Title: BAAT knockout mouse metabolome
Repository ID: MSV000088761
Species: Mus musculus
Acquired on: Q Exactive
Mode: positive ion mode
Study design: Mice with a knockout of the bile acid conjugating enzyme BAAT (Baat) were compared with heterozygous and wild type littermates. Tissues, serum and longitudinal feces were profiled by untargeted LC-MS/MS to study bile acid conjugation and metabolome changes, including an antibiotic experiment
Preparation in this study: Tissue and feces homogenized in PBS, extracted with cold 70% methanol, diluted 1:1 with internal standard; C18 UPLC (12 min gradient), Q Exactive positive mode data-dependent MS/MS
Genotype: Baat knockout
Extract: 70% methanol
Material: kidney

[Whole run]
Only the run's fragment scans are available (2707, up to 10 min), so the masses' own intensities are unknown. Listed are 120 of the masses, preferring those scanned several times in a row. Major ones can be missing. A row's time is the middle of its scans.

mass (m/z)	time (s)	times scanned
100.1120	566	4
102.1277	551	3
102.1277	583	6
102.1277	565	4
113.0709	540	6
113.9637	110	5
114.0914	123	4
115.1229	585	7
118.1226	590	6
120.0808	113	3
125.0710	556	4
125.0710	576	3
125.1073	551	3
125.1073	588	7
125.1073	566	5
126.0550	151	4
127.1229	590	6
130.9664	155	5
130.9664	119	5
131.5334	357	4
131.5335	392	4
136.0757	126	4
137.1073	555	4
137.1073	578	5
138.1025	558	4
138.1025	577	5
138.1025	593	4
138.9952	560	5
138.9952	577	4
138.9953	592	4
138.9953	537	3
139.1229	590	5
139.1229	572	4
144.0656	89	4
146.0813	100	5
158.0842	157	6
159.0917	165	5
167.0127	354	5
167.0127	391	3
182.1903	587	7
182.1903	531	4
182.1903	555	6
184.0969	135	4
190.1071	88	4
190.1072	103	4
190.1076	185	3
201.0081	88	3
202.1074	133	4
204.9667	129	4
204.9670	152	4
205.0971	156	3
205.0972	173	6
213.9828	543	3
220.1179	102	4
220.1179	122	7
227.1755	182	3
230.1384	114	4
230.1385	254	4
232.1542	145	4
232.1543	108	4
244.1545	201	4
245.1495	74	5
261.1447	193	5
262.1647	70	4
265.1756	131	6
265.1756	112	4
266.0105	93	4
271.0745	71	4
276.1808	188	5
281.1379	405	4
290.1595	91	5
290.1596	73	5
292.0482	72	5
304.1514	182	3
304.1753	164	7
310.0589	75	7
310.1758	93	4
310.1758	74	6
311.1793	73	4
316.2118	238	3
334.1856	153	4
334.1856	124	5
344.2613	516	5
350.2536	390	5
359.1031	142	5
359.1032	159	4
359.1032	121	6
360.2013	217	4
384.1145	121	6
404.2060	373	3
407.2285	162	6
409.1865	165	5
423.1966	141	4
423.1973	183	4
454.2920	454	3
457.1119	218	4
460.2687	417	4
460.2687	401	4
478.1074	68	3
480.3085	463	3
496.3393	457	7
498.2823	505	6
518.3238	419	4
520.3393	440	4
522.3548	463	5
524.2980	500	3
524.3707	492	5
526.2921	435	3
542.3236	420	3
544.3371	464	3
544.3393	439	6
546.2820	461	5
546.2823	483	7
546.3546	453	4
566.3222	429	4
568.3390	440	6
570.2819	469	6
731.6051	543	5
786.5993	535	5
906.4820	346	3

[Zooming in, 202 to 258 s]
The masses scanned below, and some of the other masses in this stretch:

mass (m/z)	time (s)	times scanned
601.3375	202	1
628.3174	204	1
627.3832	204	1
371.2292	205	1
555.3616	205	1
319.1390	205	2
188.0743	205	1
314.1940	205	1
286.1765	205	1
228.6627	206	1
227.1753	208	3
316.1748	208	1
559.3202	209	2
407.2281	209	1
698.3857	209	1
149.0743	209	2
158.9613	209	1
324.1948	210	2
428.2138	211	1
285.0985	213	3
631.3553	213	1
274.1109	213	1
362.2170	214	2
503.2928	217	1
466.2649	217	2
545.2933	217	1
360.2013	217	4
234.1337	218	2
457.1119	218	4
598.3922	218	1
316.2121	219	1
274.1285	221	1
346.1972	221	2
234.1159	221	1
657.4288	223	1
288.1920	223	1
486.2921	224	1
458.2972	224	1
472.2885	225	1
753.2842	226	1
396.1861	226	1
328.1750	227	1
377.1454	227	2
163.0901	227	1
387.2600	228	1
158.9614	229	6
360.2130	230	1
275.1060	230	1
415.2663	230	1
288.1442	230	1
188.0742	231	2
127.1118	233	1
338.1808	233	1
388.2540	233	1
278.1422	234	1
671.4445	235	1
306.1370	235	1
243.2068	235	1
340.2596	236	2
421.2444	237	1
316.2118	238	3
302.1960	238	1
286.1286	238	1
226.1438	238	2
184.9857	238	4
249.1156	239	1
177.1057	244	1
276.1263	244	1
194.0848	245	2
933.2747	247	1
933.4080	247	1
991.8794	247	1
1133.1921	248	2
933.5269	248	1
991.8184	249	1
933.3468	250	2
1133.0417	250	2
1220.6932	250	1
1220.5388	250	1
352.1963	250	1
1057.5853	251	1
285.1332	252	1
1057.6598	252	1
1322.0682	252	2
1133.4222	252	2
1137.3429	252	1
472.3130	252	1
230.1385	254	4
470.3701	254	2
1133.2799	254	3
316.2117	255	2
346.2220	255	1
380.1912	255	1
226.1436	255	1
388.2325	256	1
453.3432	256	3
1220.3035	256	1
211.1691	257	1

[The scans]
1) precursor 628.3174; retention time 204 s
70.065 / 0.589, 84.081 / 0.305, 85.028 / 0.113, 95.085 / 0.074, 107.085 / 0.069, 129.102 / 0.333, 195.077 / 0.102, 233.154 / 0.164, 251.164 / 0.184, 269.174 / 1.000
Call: Ion formula probably C27H50NO15+.
Assigned peaks:
- 85.028 C4H5O2+
- 95.085 C7H11+
- 107.085 C8H11+
- 233.154 C15H21O2+
- 251.164 C15H23O3+
- 269.174 C15H25O4+

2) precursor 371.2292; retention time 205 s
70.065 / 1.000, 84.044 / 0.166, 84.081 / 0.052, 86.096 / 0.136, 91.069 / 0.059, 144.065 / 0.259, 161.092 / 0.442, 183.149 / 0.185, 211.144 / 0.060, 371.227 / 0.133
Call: Likely formula C17H30N4O5 ([M+H]+, ion C17H31N4O5+).
Assigned peaks:
- 70.065 C4H8N+
- 84.044 C4H6NO+
- 84.081 C5H10N+
- 86.096 C5H12N+
- 144.065 C6H10NO3+
- 161.092 C6H13N2O3+
- 183.149 C10H19N2O+
- 211.144 C11H19N2O2+
- 371.227 C17H31N4O5+ precursor
Chance of each structure for C17H30N4O5 [M+H]+:
- CCC(C)C(NC(=O)C1CCCN1)C(=O)NC(CCC(N)=O)C(=O)OC (in silico): 17%
- COC(=O)C(CCC(N)=O)NC(=O)C(CC(C)C)NC(=O)C1CCCN1 (in silico): 5%
- not listed: 78%

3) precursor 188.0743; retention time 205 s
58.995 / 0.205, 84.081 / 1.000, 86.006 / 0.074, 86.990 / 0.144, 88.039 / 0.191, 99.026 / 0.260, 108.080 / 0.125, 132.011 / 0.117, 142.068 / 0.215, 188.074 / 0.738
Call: Likely formula C8H13NO2S ([M+H]+, ion C8H14NO2S+). Likely class: Carboxylic acids and derivatives.
Assigned peaks:
- 58.995 C2H3S+
- 84.081 C5H10N+
- 86.006 C3H4NS+
- 86.990 C3H3OS+
- 88.039 C3H6NO2+
- 99.026 C5H7S+ loss of C3H7NO2
- 108.080 C7H10N+ loss of CH4O2S
- 132.011 C4H6NO2S+ loss of C4H8
- 142.068 C7H12NS+ loss of CH2O2
- 188.074 C8H14NO2S+ precursor

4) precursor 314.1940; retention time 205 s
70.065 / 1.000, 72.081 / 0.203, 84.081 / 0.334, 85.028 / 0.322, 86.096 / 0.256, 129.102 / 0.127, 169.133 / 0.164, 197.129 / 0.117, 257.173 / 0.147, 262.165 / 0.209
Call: Low-mass fragments fit 169.133 C9H17N2O+, 129.102 C6H13N2O+, 86.096 C5H12N+, 85.028 C4H5O2+, 84.081 C5H10N+, 72.081 C4H10N+, 70.065 C4H8N+. Often a marker: 86.096 (leucine or isoleucine immonium), 84.081 (lysine or pipecolate immonium), 70.065 (proline immonium); isomers are possible. No formula scored well. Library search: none.

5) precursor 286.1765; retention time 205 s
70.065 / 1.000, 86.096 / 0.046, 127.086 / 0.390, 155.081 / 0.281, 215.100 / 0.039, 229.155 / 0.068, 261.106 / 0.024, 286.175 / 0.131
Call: Likely formula C13H23N3O4 ([M+H]+, ion C13H24N3O4+).
Assigned peaks:
- 70.065 C4H8N+
- 86.096 C5H12N+
- 127.086 C6H11N2O+
- 155.081 C7H11N2O2+
- 229.155 C11H21N2O3+ loss of C2H3NO
- 286.175 C13H24N3O4+ precursor
Chance of each structure for C13H23N3O4 [M+H]+:
- Gly-Pro-Ile, CCC(C)C(NC(=O)C1CCCN1C(=O)CN)C(=O)O: 16%
- Gly-Pro-Leu, CC(C)CC(NC(=O)C1CCCN1C(=O)CN)C(=O)O: 10%
- not listed: 74%

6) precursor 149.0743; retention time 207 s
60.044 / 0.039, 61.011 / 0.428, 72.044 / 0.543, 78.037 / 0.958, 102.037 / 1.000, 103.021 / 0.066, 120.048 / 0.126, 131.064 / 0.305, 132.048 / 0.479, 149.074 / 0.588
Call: Ion formula C5H13N2OS+; adduct and structure open.
Assigned peaks:
- 61.011 C2H5S+ loss of C3H8N2O
- 72.044 C3H6NO+ loss of C2H7NS
- 78.037 C2H8NS+ loss of C3H5NO
- 102.037 C4H8NS+ loss of CH5NO
- 103.021 C4H7OS+ loss of CH6N2
- 120.048 C4H10NOS+ loss of CH3N
- 131.064 C5H11N2S+ loss of H2O
- 132.048 C5H10NOS+ loss of NH3
- 149.074 C5H13N2OS+ precursor

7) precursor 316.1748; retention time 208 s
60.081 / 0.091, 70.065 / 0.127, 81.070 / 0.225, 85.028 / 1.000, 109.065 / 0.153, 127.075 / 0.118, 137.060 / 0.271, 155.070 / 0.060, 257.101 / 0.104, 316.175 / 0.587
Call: [M+H]+ of CAR 8:2;O2, C15H25NO6 (rule-based lipid annotation). The places of the oxygens and of any double bond are not determined.
Assigned peaks:
- 60.081 C3H10N+
- 70.065 C4H8N+
- 81.070 C6H9+
- 85.028 C4H5O2+
- 109.065 C7H9O+
- 127.075 C7H11O2+
- 137.060 C8H9O2+
- 155.070 C8H11O3+
- 257.101 C12H17O6+ loss of C3H9N
- 316.175 C15H26NO6+ precursor

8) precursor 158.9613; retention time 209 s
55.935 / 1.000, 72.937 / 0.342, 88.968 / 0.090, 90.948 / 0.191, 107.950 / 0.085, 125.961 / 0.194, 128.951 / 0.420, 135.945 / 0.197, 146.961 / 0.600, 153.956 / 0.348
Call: Likely salt cluster ion.

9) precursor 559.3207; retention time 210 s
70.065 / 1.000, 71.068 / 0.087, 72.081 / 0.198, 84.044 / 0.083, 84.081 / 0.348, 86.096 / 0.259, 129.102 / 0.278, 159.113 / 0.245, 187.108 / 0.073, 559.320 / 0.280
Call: Low-mass fragments fit 159.113 C7H15N2O2+, 129.102 C6H13N2O+, 86.096 C5H12N+, 84.081 C5H10N+, 84.044 C4H6NO+, 72.081 C4H10N+, 70.065 C4H8N+. Often a marker: 86.096 (leucine or isoleucine immonium), 84.081 (lysine or pipecolate immonium), 70.065 (proline immonium); isomers are possible. Candidate ion formulas, none certain: C27H47N2O10+ 0.16. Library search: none.

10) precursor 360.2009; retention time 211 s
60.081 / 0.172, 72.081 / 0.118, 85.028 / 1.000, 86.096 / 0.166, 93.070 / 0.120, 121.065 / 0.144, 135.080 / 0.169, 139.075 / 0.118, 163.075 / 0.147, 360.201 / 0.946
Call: A weak lead: CAR 10:2;O3, C17H29NO7, [M+H]+.
Assigned peaks:
- 60.081 C3H10N+
- 72.081 C4H10N+
- 85.028 C4H5O2+
- 86.096 C5H12N+
- 93.070 C7H9+
- 121.065 C8H9O+
- 135.080 C9H11O+
- 139.075 C8H11O2+
- 163.075 C10H11O2+
- 360.201 C17H30NO7+ precursor

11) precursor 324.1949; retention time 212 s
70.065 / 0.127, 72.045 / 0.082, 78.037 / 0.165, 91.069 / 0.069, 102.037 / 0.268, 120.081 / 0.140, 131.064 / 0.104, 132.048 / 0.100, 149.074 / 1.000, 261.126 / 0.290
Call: Candidate ion formulas, none certain: C13H30N3O4S+ 0.69. Top candidate: [M+H]+ of C13H29N3O4S. Assuming C13H30N3O4S+: assigned ions: 261.126 C11H21N2O3S+, 149.074 C5H13N2OS+, 132.048 C5H10NOS+, 131.064 C5H11N2S+, 120.081 C8H10N+, 102.037 C4H8NS+, 78.037 C2H8NS+, 72.045 C3H6NO+, 70.065 C4H8N+. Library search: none.

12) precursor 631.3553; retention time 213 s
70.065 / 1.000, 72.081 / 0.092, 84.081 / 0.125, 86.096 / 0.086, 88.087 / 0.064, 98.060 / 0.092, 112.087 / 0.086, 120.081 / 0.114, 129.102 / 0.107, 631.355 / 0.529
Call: Ion formula probably C30H47N8O7+.
Assigned peaks:
- 70.065 C4H8N+
- 72.081 C4H10N+
- 84.081 C5H10N+
- 86.096 C5H12N+
- 88.087 C3H10N3+
- 98.060 C5H8NO+
- 112.087 C5H10N3+
- 120.081 C8H10N+
- 129.102 C6H13N2O+
- 631.355 C30H47N8O7+ precursor

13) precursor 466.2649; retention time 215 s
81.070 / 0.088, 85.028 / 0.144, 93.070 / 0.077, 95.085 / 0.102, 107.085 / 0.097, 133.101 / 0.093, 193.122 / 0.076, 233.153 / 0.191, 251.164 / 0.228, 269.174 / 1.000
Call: Ion formula C21H40NO10+; adduct and structure open. Likely class: Prenol lipids.
Assigned peaks:
- 81.070 C6H9+
- 85.028 C4H5O2+
- 93.070 C7H9+
- 95.085 C7H11+
- 107.085 C8H11+
- 133.101 C10H13+
- 193.122 C12H17O2+
- 233.153 C15H21O2+
- 251.164 C15H23O3+
- 269.174 C15H25O4+

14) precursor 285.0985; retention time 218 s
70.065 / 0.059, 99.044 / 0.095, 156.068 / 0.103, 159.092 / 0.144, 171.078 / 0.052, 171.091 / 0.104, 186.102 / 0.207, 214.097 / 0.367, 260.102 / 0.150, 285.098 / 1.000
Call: Low-mass fragments fit 171.091 C11H11N2+, 159.092 C10H11N2+, 99.044 C5H7O2+, 70.065 C4H8N+. Often a marker: 159.092 (tryptophan immonium), 70.065 (proline immonium); isomers are possible. No formula scored well. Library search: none.

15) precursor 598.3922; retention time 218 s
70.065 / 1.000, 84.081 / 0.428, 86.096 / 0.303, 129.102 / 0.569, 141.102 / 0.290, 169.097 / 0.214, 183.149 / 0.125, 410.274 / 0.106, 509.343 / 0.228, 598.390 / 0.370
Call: Likely formula C28H51N7O7 ([M+H]+, ion C28H52N7O7+).
Assigned peaks:
- 70.065 C4H8N+
- 84.081 C5H10N+
- 86.096 C5H12N+
- 129.102 C6H13N2O+
- 141.102 C7H13N2O+
- 169.097 C8H13N2O2+
- 183.149 C10H19N2O+
- 410.274 C20H36N5O4+
- 509.343 C25H45N6O5+ loss of C3H7NO2
- 598.390 C28H52N7O7+ precursor

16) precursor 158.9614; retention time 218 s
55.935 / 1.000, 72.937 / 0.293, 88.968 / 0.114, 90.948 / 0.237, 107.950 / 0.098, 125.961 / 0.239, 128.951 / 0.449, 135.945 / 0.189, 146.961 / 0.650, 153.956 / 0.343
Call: Likely salt cluster ion.

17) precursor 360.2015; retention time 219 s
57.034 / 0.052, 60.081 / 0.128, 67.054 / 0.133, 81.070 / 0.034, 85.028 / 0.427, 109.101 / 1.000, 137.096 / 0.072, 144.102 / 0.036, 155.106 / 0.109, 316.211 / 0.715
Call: Ion formula probably C17H30NO7+. A better scan would help confirm this.
Assigned peaks:
- 57.034 C3H5O+
- 60.081 C3H10N+
- 67.054 C5H7+
- 85.028 C4H5O2+
- 109.101 C8H13+
- 137.096 C9H13O+
- 155.106 C9H15O2+
- 316.211 C16H30NO5+ loss of CO2

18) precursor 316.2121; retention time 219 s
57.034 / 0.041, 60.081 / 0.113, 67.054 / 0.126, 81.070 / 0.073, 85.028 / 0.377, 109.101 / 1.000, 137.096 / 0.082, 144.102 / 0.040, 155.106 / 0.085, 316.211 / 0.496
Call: A weak lead: CAR 9:1;O, C16H29NO5, [M+H]+.
Assigned peaks:
- 57.034 C3H5O+
- 60.081 C3H10N+
- 67.054 C5H7+
- 81.070 C6H9+
- 85.028 C4H5O2+
- 109.101 C8H13+
- 137.096 C9H13O+
- 144.102 C7H14NO2+
- 155.106 C9H15O2+
- 316.211 C16H30NO5+ precursor

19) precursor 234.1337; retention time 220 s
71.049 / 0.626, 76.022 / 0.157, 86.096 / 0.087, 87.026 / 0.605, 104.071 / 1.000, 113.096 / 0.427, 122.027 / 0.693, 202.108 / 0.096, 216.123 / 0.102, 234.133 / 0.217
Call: Likely formula C10H19NO5 ([M+H]+, ion C10H20NO5+).
Assigned peaks:
- 71.049 C4H7O+
- 86.096 C5H12N+
- 104.071 C4H10NO2+
- 113.096 C7H13O+
- 202.108 C9H16NO4+ loss of CH4O
- 216.123 C10H18NO4+ loss of H2O
- 234.133 C10H20NO5+ precursor
Chance of each structure for C10H19NO5 [M+H]+:
- Hopantenic acid, CC(C)(CO)C(O)C(=O)NCCCC(=O)O: 26%
- CC(CNC(=O)C(O)C(C)(C)CO)C(=O)O: 3%
- not listed: 71%

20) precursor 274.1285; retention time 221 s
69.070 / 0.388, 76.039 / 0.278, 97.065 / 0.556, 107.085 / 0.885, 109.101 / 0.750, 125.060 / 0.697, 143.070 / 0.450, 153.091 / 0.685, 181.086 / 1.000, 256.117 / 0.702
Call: Likely formula C12H19NO6 ([M+H]+, ion C12H20NO6+).
Assigned peaks:
- 69.070 C5H9+
- 76.039 C2H6NO2+
- 97.065 C6H9O+
- 107.085 C8H11+
- 109.101 C8H13+
- 125.060 C7H9O2+
- 143.070 C7H11O3+
- 153.091 C9H13O2+
- 181.086 C10H13O3+ loss of C2H7NO3
- 256.117 C12H18NO5+ loss of H2O

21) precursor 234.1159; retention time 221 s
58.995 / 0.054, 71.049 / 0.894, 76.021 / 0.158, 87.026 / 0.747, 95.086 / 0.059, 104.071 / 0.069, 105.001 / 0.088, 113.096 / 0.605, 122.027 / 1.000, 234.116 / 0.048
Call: Likely formula C10H19NO3S ([M+H]+, ion C10H20NO3S+).
Assigned peaks:
- 58.995 C2H3S+
- 71.049 C4H7O+
- 76.021 C2H6NS+
- 87.026 C4H7S+
- 95.086 C7H11+
- 104.071 C4H10NO2+
- 105.001 C3H5O2S+
- 113.096 C7H13O+
- 122.027 C3H8NO2S+
- 234.116 C10H20NO3S+ precursor
Chance of each structure for C10H19NO3S [M+H]+:
- 2-amino-3-(2-oxoheptan-4-ylsulfanyl)propanoic acid, CCCC(CC(C)=O)SCC(N)C(=O)O: 41%
- CCCC(=O)CC(C)SCC(N)C(=O)O (in silico): 6%
- not listed: 53%

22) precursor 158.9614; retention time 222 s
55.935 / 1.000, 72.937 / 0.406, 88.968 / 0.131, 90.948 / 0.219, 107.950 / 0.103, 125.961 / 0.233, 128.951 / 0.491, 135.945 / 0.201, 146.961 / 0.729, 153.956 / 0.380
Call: Likely salt cluster ion.

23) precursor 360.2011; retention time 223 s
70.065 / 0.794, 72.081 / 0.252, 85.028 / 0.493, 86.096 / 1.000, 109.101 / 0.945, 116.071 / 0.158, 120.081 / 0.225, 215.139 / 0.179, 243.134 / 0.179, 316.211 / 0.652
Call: Likely formula C17H29NO7 ([M+H]+, ion C17H30NO7+). A better scan would help confirm this.
Assigned peaks:
- 70.065 C4H8N+
- 72.081 C4H10N+
- 85.028 C4H5O2+
- 86.096 C5H12N+
- 109.101 C8H13+
- 116.071 C5H10NO2+
- 120.081 C8H10N+
- 316.211 C16H30NO5+ loss of CO2

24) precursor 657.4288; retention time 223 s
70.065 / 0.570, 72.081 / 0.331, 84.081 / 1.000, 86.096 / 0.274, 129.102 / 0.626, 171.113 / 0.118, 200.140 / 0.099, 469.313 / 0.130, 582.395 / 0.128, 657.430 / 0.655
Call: Likely formula C30H56N8O8 ([M+H]+, ion C30H57N8O8+).
Assigned peaks:
- 70.065 C4H8N+
- 72.081 C4H10N+
- 84.081 C5H10N+
- 86.096 C5H12N+
- 129.102 C6H13N2O+
- 171.113 C8H15N2O2+
- 200.140 C9H18N3O2+
- 469.313 C22H41N6O5+
- 582.395 C28H52N7O6+ loss of C2H5NO2
- 657.430 C30H57N8O8+ precursor

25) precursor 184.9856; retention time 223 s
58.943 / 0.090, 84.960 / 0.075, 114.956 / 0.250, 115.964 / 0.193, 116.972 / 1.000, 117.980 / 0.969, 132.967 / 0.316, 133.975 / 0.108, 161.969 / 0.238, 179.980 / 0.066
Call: Likely inorganic or metal-containing ion.

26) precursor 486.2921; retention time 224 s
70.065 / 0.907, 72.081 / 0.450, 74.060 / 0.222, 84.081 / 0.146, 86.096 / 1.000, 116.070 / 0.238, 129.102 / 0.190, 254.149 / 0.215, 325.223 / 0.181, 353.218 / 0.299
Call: Likely formula C22H39N5O7 ([M+H]+, ion C22H40N5O7+).
Assigned peaks:
- 70.065 C4H8N+
- 72.081 C4H10N+
- 74.060 C3H8NO+
- 84.081 C5H10N+
- 86.096 C5H12N+
- 116.070 C5H10NO2+
- 129.102 C6H13N2O+
- 254.149 C12H20N3O3+
- 353.218 C17H29N4O4+

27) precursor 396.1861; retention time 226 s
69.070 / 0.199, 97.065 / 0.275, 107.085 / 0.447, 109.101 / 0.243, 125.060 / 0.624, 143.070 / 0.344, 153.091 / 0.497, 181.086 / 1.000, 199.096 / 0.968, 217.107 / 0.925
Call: Likely formula C16H26O10 ([M+NH4]+, ion C16H30NO10+).
Assigned peaks:
- 69.070 C5H9+
- 97.065 C6H9O+
- 107.085 C8H11+
- 109.101 C8H13+
- 125.060 C7H9O2+
- 143.070 C7H11O3+
- 153.091 C9H13O2+
- 181.086 C10H13O3+
- 199.096 C10H15O4+
- 217.107 C10H17O5+

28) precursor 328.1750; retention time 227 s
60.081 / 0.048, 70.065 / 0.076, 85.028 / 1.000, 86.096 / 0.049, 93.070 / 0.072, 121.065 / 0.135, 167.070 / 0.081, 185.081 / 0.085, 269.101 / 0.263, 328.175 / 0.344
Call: Ion formula C16H26NO6+; adduct and structure open.
Assigned peaks:
- 60.081 C3H10N+
- 70.065 C4H8N+
- 85.028 C4H5O2+
- 86.096 C5H12N+
- 93.070 C7H9+
- 121.065 C8H9O+
- 167.070 C9H11O3+
- 185.081 C9H13O4+
- 269.101 C13H17O6+ loss of C3H9N
- 328.175 C16H26NO6+ precursor

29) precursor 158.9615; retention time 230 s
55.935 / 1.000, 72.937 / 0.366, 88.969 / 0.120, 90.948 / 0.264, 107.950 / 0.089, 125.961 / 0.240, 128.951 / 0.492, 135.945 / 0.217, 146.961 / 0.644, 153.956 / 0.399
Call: Likely salt cluster ion.

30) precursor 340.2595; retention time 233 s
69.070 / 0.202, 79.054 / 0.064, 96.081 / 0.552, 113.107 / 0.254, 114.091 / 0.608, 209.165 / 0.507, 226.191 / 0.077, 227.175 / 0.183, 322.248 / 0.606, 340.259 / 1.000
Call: [M+H]+ of C18H33N3O3, probably O=C1CCCCCNC(=O)CCCCCNC(=O)CCCCCN1.
Assigned peaks:
- 69.070 C5H9+
- 79.054 C6H7+
- 96.081 C6H10N+
- 113.107 C6H13N2+
- 114.091 C6H12NO+
- 209.165 C12H21N2O+
- 226.191 C12H24N3O+
- 227.175 C12H23N2O2+
- 322.248 C18H32N3O2+ loss of H2O
- 340.259 C18H34N3O3+ precursor
Chance of each structure for C18H33N3O3 [M+H]+:
- O=C1CCCCCNC(=O)CCCCCNC(=O)CCCCCN1: 75%
- not listed: 25%

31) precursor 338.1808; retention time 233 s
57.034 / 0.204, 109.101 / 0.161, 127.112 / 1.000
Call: Likely formula C14H24O8 ([M+NH4]+, ion C14H28NO8+).
Assigned peaks:
- 57.034 C3H5O+
- 109.101 C8H13+
- 127.112 C8H15O+

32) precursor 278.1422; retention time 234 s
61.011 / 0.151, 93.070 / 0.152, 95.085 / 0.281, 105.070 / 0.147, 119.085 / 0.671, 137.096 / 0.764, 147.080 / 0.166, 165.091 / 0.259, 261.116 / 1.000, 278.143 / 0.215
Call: Likely formula C12H20O4S ([M+NH4]+, ion C12H24NO4S+).
Assigned peaks:
- 61.011 C2H5S+
- 93.070 C7H9+
- 95.085 C7H11+
- 105.070 C8H9+
- 119.085 C9H11+
- 137.096 C9H13O+
- 147.080 C10H11O+
- 165.091 C10H13O2+
- 261.116 C12H21O4S+ loss of NH3
- 278.143 C12H24NO4S+ precursor

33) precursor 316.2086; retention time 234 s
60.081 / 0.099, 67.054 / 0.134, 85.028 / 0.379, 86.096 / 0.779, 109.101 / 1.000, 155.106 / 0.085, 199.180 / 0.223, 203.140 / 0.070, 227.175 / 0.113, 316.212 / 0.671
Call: Likely formula C16H29NO5 ([M+H]+, ion C16H30NO5+).
Assigned peaks:
- 60.081 C3H10N+
- 67.054 C5H7+
- 85.028 C4H5O2+
- 86.096 C5H12N+
- 109.101 C8H13+
- 155.106 C9H15O2+
- 316.212 C16H30NO5+ precursor

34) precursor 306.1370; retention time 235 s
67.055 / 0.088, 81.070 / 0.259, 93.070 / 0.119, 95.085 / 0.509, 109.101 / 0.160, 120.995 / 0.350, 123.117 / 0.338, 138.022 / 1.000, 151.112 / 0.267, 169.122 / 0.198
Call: Ion formula C13H24NO5S+; adduct and structure open.
Assigned peaks:
- 67.055 C5H7+
- 81.070 C6H9+
- 93.070 C7H9+
- 95.085 C7H11+
- 109.101 C8H13+
- 120.995 C3H5O3S+
- 123.117 C9H15+
- 138.022 C3H8NO3S+
- 151.112 C10H15O+
- 169.122 C10H17O2+

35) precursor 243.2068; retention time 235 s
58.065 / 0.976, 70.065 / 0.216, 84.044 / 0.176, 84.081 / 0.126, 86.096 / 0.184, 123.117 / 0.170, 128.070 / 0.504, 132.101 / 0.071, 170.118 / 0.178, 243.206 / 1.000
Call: Ion formula probably C13H27N2O2+.
Assigned peaks:
- 58.065 C3H8N+
- 70.065 C4H8N+
- 84.044 C4H6NO+
- 84.081 C5H10N+
- 86.096 C5H12N+
- 123.117 C9H15+
- 128.070 C6H10NO2+
- 132.101 C6H14NO2+
- 170.118 C9H16NO2+ loss of C4H11N
- 243.206 C13H27N2O2+ precursor
Chance of each structure for C13H26N2O2 [M+H]+:
- propan-2-yl N-(2,2,6,6-tetramethylpiperidin-4-yl)carbamate, CC(C)OC(=O)NC1CC(C)(C)NC(C)(C)C1: 7%
- CCCOC(=O)NC1CC(C)(C)NC(C)(C)C1 (in silico): 3%
- not listed: 90%

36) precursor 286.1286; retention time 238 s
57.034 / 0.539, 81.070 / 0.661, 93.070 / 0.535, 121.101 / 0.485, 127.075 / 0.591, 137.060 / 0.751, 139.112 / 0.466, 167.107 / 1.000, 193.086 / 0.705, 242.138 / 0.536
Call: Likely formula C13H19NO6 ([M+H]+, ion C13H20NO6+). Likely class: Carboxylic acids and derivatives.
Assigned peaks:
- 57.034 C3H5O+
- 81.070 C6H9+
- 93.070 C7H9+
- 121.101 C9H13+
- 127.075 C7H11O2+
- 137.060 C8H9O2+
- 139.112 C9H15O+
- 167.107 C10H15O2+
- 193.086 C11H13O3+ loss of C2H7NO3
- 242.138 C12H20NO4+ loss of CO2

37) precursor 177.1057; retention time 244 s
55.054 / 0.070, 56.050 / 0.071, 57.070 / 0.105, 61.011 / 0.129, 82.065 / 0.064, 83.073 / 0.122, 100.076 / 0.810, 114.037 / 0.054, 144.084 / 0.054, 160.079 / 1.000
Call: Ion formula probably C7H17N2OS+.
Assigned peaks:
- 55.054 C4H7+
- 56.050 C3H6N+
- 57.070 C4H9+
- 61.011 C2H5S+
- 82.065 C5H8N+
- 100.076 C5H10NO+ loss of C2H7NS
- 114.037 C5H8NS+
- 160.079 C7H14NOS+ loss of NH3

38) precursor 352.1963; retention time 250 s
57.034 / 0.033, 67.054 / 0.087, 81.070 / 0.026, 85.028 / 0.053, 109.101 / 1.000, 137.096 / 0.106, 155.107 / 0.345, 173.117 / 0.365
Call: Likely formula C15H26O8 ([M+NH4]+, ion C15H30NO8+).
Assigned peaks:
- 67.054 C5H7+
- 85.028 C4H5O2+
- 109.101 C8H13+
- 137.096 C9H13O+
- 155.107 C9H15O2+
- 173.117 C9H17O3+

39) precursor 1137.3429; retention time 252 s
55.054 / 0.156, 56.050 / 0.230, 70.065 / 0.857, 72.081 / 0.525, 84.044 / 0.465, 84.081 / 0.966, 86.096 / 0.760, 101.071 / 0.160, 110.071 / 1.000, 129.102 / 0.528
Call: Low-mass fragments fit 129.102 C6H13N2O+, 110.071 C5H8N3+, 101.071 C4H9N2O+, 86.096 C5H12N+, 84.081 C5H10N+, 84.044 C4H6NO+, 72.081 C4H10N+, 70.065 C4H8N+, 56.050 C3H6N+, 55.054 C4H7+. Often a marker: 110.071 (histidine immonium), 86.096 (leucine or isoleucine immonium), 84.081 (lysine or pipecolate immonium); isomers are possible. No formula scored well. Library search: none.

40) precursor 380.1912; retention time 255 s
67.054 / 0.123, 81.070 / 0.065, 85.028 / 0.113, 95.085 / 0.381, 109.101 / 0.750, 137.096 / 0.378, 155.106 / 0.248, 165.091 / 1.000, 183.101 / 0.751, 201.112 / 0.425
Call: Level 3: related to the [M+NH4]+ ion of Deoxyloganic acid (Not validated), CC1CCC2C(C(=O)O)=COC(OC3OC(CO)C(O)C(O)C3O)C12, with +H2 (+2.0157 Da). So [M+NH4]+ of C16H26O9. Treat the relationship as a lead only.
Assigned peaks:
- 67.054 C5H7+
- 81.070 C6H9+
- 85.028 C4H5O2+
- 95.085 C7H11+
- 109.101 C8H13+
- 137.096 C9H13O+
- 155.106 C9H15O2+
- 165.091 C10H13O2+
- 183.101 C10H15O3+
- 201.112 C10H17O4+

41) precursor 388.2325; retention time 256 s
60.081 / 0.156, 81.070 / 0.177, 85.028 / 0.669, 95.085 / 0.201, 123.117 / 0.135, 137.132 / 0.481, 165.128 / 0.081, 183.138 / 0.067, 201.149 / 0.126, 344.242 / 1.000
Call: Ion formula C19H34NO7+; adduct and structure open.
Assigned peaks:
- 60.081 C3H10N+
- 81.070 C6H9+
- 85.028 C4H5O2+
- 95.085 C7H11+
- 123.117 C9H15+
- 137.132 C10H17+
- 165.128 C11H17O+
- 183.138 C11H19O2+
- 201.149 C11H21O3+
- 344.242 C18H34NO5+ loss of CO2

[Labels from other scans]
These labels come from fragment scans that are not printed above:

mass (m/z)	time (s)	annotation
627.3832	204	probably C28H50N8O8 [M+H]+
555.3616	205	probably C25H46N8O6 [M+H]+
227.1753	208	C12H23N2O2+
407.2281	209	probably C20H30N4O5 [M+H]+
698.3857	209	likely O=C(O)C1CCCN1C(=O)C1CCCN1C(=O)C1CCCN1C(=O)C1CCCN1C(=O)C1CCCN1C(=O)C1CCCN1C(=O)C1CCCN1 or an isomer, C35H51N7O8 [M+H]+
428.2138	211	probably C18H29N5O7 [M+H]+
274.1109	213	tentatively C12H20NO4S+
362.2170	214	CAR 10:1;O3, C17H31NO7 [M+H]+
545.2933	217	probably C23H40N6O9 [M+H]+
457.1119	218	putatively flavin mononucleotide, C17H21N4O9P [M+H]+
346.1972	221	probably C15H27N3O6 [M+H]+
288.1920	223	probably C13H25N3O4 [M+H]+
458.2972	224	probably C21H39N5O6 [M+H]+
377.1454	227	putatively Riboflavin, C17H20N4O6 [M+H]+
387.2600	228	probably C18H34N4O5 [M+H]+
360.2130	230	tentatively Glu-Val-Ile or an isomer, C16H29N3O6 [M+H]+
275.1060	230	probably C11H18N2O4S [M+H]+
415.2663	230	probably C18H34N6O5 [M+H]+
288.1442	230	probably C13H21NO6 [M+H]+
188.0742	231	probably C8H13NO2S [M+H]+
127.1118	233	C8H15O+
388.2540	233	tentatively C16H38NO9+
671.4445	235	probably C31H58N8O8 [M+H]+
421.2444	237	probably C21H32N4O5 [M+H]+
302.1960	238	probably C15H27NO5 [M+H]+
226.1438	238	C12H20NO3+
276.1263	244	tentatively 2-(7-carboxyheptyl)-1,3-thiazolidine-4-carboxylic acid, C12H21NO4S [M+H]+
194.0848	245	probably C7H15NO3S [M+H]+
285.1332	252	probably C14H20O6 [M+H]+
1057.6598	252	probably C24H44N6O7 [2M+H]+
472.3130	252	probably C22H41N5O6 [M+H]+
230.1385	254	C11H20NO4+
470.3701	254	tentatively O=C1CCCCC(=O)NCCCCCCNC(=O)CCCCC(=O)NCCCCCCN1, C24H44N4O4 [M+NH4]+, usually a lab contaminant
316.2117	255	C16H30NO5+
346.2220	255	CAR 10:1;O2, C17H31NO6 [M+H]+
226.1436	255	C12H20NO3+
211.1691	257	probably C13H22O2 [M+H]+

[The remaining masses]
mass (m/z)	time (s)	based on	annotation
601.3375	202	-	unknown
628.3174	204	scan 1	tentatively C27H50NO15+
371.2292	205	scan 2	probably C17H30N4O5 [M+H]+
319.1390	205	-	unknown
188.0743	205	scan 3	probably C8H13NO2S [M+H]+
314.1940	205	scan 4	unknown
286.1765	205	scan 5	probably C13H23N3O4 [M+H]+
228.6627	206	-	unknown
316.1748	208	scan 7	CAR 8:2;O2, C15H25NO6 [M+H]+
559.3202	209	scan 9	unknown
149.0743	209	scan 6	C5H13N2OS+
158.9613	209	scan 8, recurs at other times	probably a salt cluster ion (perhaps background, or a peak's tail)
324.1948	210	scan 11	unknown
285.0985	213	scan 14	unknown
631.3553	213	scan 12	tentatively C30H47N8O7+
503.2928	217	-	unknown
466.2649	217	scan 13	C21H40NO10+
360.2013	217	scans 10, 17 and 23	tentatively CAR 10:2;O3, C17H29NO7 [M+H]+
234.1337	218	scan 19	probably C10H19NO5 [M+H]+
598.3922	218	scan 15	probably C28H51N7O7 [M+H]+
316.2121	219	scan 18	tentatively CAR 9:1;O, C16H29NO5 [M+H]+
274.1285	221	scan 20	probably C12H19NO6 [M+H]+
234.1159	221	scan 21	probably C10H19NO3S [M+H]+
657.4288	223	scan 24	probably C30H56N8O8 [M+H]+
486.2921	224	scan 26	probably C22H39N5O7 [M+H]+
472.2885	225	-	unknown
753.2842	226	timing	probably [2M+H]+ of the molecule that gives 377.1454 (putatively Riboflavin)
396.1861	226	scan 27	probably C16H26O10 [M+NH4]+
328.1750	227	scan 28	C16H26NO6+
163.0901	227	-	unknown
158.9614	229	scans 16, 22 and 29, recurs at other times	probably a salt cluster ion (perhaps background, or a peak's tail)
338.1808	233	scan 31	probably C14H24O8 [M+NH4]+
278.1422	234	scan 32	probably C12H20O4S [M+NH4]+
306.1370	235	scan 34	C13H24NO5S+
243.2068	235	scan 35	tentatively C13H27N2O2+
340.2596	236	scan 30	likely O=C1CCCCCNC(=O)CCCCCNC(=O)CCCCCN1, C18H33N3O3 [M+H]+, usually a lab contaminant
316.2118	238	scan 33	probably C16H29NO5 [M+H]+
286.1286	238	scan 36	probably C13H19NO6 [M+H]+
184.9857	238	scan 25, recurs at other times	probably an inorganic or metal-containing ion (perhaps background, or a peak's tail)
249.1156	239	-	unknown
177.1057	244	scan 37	tentatively C7H17N2OS+
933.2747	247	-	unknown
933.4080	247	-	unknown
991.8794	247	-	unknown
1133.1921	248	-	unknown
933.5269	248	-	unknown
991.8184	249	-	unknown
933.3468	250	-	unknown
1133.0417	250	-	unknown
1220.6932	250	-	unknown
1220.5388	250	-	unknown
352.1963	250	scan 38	probably C15H26O8 [M+NH4]+
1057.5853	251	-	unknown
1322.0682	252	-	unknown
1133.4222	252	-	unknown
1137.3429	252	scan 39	unknown
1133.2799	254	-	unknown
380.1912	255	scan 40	probably C16H26O9 [M+NH4]+
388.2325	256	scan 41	C19H34NO7+
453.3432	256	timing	probably [M+H]+ of the molecule that gives 470.3701 (tentatively O=C1CCCCC(=O)NCCCCCCNC(=O)CCCCC(=O)NCCCCCCN1), usually a lab contaminant
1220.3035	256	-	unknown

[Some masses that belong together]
- At 227 s, 2 masses probably come from one molecule, putatively Riboflavin (C17H20N4O6): 377.1454 [M+H]+ and 753.2842 [2M+H]+.
- At 254 s, 2 masses probably come from one molecule, tentatively O=C1CCCCC(=O)NCCCCCCNC(=O)CCCCC(=O)NCCCCCCN1 (C24H44N4O4), usually a lab contaminant: 470.3701 [M+NH4]+ and 453.3432 [M+H]+.